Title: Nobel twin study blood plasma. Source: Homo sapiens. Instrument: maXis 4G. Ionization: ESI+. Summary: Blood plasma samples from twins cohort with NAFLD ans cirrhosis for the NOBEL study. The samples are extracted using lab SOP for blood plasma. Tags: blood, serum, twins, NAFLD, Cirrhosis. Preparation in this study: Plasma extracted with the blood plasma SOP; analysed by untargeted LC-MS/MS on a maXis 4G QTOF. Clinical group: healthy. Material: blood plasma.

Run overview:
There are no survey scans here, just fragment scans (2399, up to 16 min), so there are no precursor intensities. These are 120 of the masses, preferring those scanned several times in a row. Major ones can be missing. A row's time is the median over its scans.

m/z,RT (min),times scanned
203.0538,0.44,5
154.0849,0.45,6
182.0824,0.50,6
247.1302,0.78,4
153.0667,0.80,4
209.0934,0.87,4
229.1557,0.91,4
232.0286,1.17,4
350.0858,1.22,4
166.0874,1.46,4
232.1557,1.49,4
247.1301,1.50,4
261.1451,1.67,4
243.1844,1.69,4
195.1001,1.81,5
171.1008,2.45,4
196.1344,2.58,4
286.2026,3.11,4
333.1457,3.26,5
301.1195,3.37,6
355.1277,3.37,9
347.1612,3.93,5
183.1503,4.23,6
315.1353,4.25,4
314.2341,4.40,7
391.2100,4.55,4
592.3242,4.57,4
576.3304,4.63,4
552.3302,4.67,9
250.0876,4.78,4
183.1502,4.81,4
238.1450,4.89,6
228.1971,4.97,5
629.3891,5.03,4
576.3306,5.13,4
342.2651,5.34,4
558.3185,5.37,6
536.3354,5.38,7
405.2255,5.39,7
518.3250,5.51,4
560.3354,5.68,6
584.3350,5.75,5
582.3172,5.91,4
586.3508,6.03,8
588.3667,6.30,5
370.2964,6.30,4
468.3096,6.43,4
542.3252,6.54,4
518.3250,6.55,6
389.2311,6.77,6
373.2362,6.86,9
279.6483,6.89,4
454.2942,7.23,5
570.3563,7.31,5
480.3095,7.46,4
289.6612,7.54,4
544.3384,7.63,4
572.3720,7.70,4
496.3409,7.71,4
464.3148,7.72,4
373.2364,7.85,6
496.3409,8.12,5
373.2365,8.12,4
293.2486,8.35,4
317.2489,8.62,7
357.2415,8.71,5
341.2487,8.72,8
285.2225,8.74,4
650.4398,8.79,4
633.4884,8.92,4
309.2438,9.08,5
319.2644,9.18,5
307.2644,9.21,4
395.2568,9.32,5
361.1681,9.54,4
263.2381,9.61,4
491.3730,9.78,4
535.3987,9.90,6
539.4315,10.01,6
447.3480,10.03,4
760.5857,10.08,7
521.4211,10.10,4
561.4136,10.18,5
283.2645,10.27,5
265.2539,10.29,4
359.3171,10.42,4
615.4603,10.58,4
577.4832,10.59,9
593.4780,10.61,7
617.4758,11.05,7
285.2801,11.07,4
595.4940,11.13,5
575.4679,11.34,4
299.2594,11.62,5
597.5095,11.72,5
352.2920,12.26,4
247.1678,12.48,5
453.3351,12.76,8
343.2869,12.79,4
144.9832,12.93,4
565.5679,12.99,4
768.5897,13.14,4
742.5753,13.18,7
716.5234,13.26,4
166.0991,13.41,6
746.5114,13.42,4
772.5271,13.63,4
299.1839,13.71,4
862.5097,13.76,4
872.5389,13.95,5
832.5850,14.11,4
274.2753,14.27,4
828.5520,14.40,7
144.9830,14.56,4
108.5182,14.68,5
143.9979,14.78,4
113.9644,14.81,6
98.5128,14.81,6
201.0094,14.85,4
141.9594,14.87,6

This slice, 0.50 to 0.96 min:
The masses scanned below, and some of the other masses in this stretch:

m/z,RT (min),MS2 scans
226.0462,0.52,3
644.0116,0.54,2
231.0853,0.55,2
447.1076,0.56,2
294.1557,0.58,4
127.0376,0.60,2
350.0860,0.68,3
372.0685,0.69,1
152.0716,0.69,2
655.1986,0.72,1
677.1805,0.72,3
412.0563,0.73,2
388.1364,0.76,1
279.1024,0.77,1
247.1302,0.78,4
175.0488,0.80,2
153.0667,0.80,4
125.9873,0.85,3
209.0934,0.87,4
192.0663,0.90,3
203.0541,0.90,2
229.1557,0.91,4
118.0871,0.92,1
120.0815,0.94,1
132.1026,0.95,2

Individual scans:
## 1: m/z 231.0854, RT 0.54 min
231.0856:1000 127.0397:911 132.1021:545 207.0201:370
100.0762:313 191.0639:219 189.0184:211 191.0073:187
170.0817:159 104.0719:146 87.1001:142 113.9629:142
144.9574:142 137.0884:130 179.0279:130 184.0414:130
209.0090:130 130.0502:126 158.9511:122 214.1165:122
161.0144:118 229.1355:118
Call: Not annotated.

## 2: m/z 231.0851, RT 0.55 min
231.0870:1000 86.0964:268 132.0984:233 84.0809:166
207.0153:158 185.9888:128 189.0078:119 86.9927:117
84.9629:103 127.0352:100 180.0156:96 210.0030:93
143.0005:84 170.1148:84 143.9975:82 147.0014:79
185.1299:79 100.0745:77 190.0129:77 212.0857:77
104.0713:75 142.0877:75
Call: Low-mass fragments fit 84.0809 C5H10N+.

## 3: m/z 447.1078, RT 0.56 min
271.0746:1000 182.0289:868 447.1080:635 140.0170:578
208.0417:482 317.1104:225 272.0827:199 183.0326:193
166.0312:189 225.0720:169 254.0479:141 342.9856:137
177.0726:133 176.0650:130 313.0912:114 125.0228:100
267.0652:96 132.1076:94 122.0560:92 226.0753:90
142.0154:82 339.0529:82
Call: Fragments: 272.0827 C8H18NO7S+, 182.0289 C8H8NO2S+, 140.0170 C6H6NOS+, 125.0228 C6H5O3+. Best ion formula, uncertain: C17H23N2O10S+.

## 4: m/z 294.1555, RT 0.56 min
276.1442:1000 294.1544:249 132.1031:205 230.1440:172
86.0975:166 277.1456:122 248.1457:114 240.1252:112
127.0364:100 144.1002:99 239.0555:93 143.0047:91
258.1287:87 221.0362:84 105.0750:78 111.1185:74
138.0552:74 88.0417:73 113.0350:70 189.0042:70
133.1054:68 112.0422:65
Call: C12H24NO7+; most likely C12H23NO7 as [M+H]+. No structure assigned.

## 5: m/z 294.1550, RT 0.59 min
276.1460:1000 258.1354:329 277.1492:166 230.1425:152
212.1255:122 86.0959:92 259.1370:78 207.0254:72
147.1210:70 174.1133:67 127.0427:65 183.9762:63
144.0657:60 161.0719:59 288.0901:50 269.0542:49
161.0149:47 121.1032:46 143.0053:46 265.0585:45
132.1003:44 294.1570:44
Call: C12H24NO7+; most likely C12H23NO7 as [M+H]+. No structure assigned.

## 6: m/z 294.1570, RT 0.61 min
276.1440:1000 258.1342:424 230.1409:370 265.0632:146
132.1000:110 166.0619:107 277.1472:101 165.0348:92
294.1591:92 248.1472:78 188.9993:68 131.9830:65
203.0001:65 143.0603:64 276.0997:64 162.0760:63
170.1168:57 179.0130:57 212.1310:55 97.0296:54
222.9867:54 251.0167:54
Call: Assigned ions: 276.1440 C12H22NO6+, 258.1342 C12H20NO5+, 230.1409 C11H20NO4+, 162.0760 C6H12NO4+, 97.0296 C5H5O2+. Best ion formula, uncertain: C12H24NO7+.

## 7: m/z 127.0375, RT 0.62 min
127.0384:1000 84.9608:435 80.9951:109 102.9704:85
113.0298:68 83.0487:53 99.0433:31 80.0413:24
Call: Mass differences fit CO2 to 83.0487, C2H6O to 80.9951.

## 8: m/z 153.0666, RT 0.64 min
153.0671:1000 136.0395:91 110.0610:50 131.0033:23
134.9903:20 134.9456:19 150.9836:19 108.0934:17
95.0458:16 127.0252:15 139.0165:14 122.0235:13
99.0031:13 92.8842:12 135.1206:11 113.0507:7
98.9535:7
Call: C7H9N2O2+; most likely C7H8N2O2 as [M+H]+. No structure assigned.

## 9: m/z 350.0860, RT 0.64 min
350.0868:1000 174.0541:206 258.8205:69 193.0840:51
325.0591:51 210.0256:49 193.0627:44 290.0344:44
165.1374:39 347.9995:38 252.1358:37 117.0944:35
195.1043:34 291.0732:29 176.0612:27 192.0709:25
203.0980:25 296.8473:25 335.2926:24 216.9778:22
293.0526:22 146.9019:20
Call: Composition C14H17NNaO8+; not identified further. A better scan would help confirm this.

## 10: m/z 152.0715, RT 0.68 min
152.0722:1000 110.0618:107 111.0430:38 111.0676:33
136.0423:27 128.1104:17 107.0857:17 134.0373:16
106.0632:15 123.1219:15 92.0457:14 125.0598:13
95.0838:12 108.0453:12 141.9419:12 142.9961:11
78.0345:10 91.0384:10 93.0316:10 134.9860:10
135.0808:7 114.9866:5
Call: Composition C8H10NO2+; not identified further.

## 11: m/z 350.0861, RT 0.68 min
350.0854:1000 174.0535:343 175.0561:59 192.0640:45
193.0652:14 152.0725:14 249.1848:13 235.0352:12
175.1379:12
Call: [M+Na]+ of C14H17NO8; probably Acetaminophen glucuronide, CC(=O)Nc1ccc(OC2OC(C(=O)O)C(O)C(O)C2O)cc1 or a near isomer. Class: Organooxygen compounds. A better scan would help confirm this.

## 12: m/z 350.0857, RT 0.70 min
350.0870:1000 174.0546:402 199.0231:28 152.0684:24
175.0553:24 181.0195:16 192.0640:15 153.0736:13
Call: Tentatively Acetaminophen glucuronide, CC(=O)Nc1ccc(OC2OC(C(=O)O)C(O)C(O)C2O)cc1 or a related isomer (C14H17NO8, [M+Na]+).

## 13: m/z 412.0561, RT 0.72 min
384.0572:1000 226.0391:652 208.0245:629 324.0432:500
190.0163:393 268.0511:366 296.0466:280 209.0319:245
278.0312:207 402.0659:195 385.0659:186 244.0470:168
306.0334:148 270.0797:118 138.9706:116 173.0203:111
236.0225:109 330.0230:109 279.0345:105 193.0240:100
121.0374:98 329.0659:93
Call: Mass differences fit C6H8O6 to 236.0225.

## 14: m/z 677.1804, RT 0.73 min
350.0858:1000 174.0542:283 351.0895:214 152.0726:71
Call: Comes out with scan 11, and together they fit one molecule, C14H17NO8, as [M+Na]+ there and [2M+Na]+ here. So this ion is probably C28H34N2NaO16+.

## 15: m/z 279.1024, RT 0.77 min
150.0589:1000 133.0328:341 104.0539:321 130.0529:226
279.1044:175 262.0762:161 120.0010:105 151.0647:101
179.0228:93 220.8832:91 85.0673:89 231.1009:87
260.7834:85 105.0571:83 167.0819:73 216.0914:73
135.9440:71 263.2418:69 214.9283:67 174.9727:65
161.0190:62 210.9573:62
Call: [M+H]+ of C10H18N2O5S; best candidate, uncertain: gamma-Glutamylmethionine, CSCCC(NC(=O)CCC(N)C(=O)O)C(=O)O.
Possible structures for C10H18N2O5S [M+H]+ (probability):
gamma-Glutamylmethionine, CSCCC(NC(=O)CCC(N)C(=O)O)C(=O)O (0.51)
not listed (0.49)

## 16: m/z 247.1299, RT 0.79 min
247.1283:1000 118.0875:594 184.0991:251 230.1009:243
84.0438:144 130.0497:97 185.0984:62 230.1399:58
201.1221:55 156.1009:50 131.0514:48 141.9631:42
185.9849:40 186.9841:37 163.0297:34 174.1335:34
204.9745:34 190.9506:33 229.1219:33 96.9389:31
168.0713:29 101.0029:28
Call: C10H19N2O5+; most likely C10H18N2O5 as [M+H]+. No structure assigned. Class: Carboxylic acids and derivatives. A better scan would help confirm this.
Possible structures for C10H18N2O5 [M+H]+ (probability):
gamma-glutamylvaline, CC(C)C(NC(=O)CCC(N)C(=O)O)C(=O)O (0.31)
2-amino-5-[[(1S)-1-carboxybutyl]amino]-5-oxopentanoic acid, CCCC(NC(=O)CCC(N)C(=O)O)C(=O)O (0.14)
not listed (0.55)

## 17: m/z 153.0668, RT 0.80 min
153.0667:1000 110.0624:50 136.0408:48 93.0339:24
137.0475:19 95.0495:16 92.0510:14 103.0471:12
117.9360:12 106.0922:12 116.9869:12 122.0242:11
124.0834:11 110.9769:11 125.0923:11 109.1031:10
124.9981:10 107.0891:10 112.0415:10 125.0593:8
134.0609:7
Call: Fragment formulas: 136.0408 C7H6NO2+, 95.0495 C6H7O+, 93.0339 C6H5O+. C7H9N2O2+; most likely C7H8N2O2 as [M+H]+. No structure assigned.

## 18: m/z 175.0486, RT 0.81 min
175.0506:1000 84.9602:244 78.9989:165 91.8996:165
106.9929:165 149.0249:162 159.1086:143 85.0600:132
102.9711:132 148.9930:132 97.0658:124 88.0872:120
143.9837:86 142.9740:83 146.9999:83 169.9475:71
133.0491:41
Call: Appears at about the same time as scan 8, and the two masses fit one molecule, C7H8N2O2, as [M+H]+ there and [M+Na]+ here. Without that clue: No annotation.

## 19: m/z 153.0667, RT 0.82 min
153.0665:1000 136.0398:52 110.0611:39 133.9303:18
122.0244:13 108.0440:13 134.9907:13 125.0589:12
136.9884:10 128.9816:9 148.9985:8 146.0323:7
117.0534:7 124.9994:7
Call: Fragment formulas: 136.0398 C7H6NO2+, 122.0244 C6H4NO2+, 110.0611 C6H8NO+. C7H9N2O2+; most likely C7H8N2O2 as [M+H]+. No structure assigned.
Possible structures for C7H8N2O2 [M+H]+ (probability):
N1-Methyl-4-pyridone-3-carboxamide, Cn1ccc(=O)c(C(N)=O)c1 (0.22)
N1-Methyl-2-pyridone-5-carboxamide, Cn1cc(C(N)=O)ccc1=O (0.03)
not listed (0.75)

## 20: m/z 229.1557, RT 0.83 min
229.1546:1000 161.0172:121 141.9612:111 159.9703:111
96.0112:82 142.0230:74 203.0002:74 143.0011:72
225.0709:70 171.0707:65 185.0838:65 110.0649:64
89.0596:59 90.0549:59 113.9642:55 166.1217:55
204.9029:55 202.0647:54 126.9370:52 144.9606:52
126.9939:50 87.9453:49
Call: Best ion formula, uncertain: C11H21N2O3+. A better scan would help confirm this.

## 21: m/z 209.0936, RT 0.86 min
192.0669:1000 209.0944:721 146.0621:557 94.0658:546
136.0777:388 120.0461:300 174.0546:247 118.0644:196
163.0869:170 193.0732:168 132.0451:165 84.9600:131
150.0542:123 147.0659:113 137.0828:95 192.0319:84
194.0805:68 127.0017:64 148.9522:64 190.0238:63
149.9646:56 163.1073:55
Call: Best structure, with high confidence: Kynurenine, Nc1ccccc1C(=O)CC(N)C(=O)O (C10H12N2O3, [M+H]+). Class: Organooxygen compounds. A better scan would help confirm this.
Possible structures for C10H12N2O3 [M+H]+ (probability):
Kynurenine, Nc1ccccc1C(=O)CC(N)C(=O)O (0.93)
not listed (0.07)

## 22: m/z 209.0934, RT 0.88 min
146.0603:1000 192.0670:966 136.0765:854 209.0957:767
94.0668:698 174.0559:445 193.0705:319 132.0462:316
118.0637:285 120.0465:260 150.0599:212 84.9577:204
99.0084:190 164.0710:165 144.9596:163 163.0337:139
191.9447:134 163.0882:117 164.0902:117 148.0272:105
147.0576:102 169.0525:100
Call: Fragments: 192.0670 C10H10NO3+, 146.0603 C9H8NO+, 136.0765 C8H10NO+. Level 3: C10H12N2O3 | [M+H]+ | Kynurenine or isomer | Nc1ccccc1C(=O)CC(N)C(=O)O

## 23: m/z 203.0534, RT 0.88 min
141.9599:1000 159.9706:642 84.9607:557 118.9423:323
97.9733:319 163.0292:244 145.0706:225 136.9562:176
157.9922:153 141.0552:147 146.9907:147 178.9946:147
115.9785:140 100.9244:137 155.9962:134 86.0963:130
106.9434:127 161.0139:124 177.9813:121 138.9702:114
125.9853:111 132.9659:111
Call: Mass differences fit C4H8 to 146.9907.

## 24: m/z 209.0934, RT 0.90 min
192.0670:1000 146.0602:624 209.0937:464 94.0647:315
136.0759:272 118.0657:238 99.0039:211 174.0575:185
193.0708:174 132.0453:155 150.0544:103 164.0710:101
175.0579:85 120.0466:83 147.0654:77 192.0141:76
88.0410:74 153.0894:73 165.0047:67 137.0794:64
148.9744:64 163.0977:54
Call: Best structure, with high confidence: Kynurenine, Nc1ccccc1C(=O)CC(N)C(=O)O (C10H12N2O3, [M+H]+).
Possible structures for C10H12N2O3 [M+H]+ (probability):
Kynurenine, Nc1ccccc1C(=O)CC(N)C(=O)O (0.92)
not listed (0.08)

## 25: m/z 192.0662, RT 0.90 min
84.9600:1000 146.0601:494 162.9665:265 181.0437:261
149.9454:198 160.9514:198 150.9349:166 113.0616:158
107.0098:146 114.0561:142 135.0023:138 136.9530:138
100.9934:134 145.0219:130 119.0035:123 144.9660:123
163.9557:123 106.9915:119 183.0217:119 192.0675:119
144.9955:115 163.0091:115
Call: Appears at about the same time as scan 21, and together they fit one molecule, C10H12N2O3, as [M+H]+ there and [M+H-NH3]+ here. The ion is then C10H10NO3+.

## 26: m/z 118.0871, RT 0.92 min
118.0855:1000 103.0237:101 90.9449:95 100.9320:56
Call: Best ion formula, uncertain: C5H12NO2+.

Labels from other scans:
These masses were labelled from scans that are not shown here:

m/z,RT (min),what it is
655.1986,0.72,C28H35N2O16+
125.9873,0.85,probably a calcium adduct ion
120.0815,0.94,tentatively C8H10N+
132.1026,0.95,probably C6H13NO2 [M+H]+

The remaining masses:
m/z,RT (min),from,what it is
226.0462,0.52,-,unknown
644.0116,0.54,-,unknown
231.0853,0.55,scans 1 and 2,unknown
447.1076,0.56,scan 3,tentatively C17H23N2O10S+
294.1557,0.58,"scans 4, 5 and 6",probably C12H23NO7 [M+H]+
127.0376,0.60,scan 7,unknown
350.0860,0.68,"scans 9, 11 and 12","likely Acetaminophen glucuronide or an isomer, C14H17NO8 [M+Na]+"
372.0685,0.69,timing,probably [M+2Na-H]+ of the molecule that gives 350.0860 (likely Acetaminophen glucuronide or an isomer)
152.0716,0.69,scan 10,probably C8H10NO2+
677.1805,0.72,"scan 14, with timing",probably [2M+Na]+ of the molecule that gives 350.0860 (likely Acetaminophen glucuronide or an isomer)
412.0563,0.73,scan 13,unknown
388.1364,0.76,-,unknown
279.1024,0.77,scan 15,"tentatively gamma-Glutamylmethionine, C10H18N2O5S [M+H]+"
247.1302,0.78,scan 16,probably C10H18N2O5 [M+H]+
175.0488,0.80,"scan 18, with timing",probably [M+Na]+ of the molecule that gives 153.0667 (C7H8N2O2)
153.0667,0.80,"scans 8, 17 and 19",probably C7H8N2O2 [M+H]+
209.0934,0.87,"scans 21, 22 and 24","likely Kynurenine, C10H12N2O3 [M+H]+"
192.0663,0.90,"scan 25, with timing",probably [M+H-NH3]+ of the molecule that gives 209.0934 (likely Kynurenine)
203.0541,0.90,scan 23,unknown
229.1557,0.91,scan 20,tentatively C11H21N2O3+
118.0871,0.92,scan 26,tentatively C5H12NO2+

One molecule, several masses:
- At 0.68 min, 3 masses probably come from one molecule, likely Acetaminophen glucuronide or an isomer (C14H17NO8): 350.0860 [M+Na]+, 372.0685 [M+2Na-H]+ and 677.1805 [2M+Na]+.
- At 0.80 min, 2 masses probably come from one molecule, C7H8N2O2: 153.0667 [M+H]+ and 175.0488 [M+Na]+.
- At 0.87 min, 2 masses probably come from one molecule, likely Kynurenine (C10H12N2O3): 209.0934 [M+H]+ and 192.0663 [M+H-NH3]+.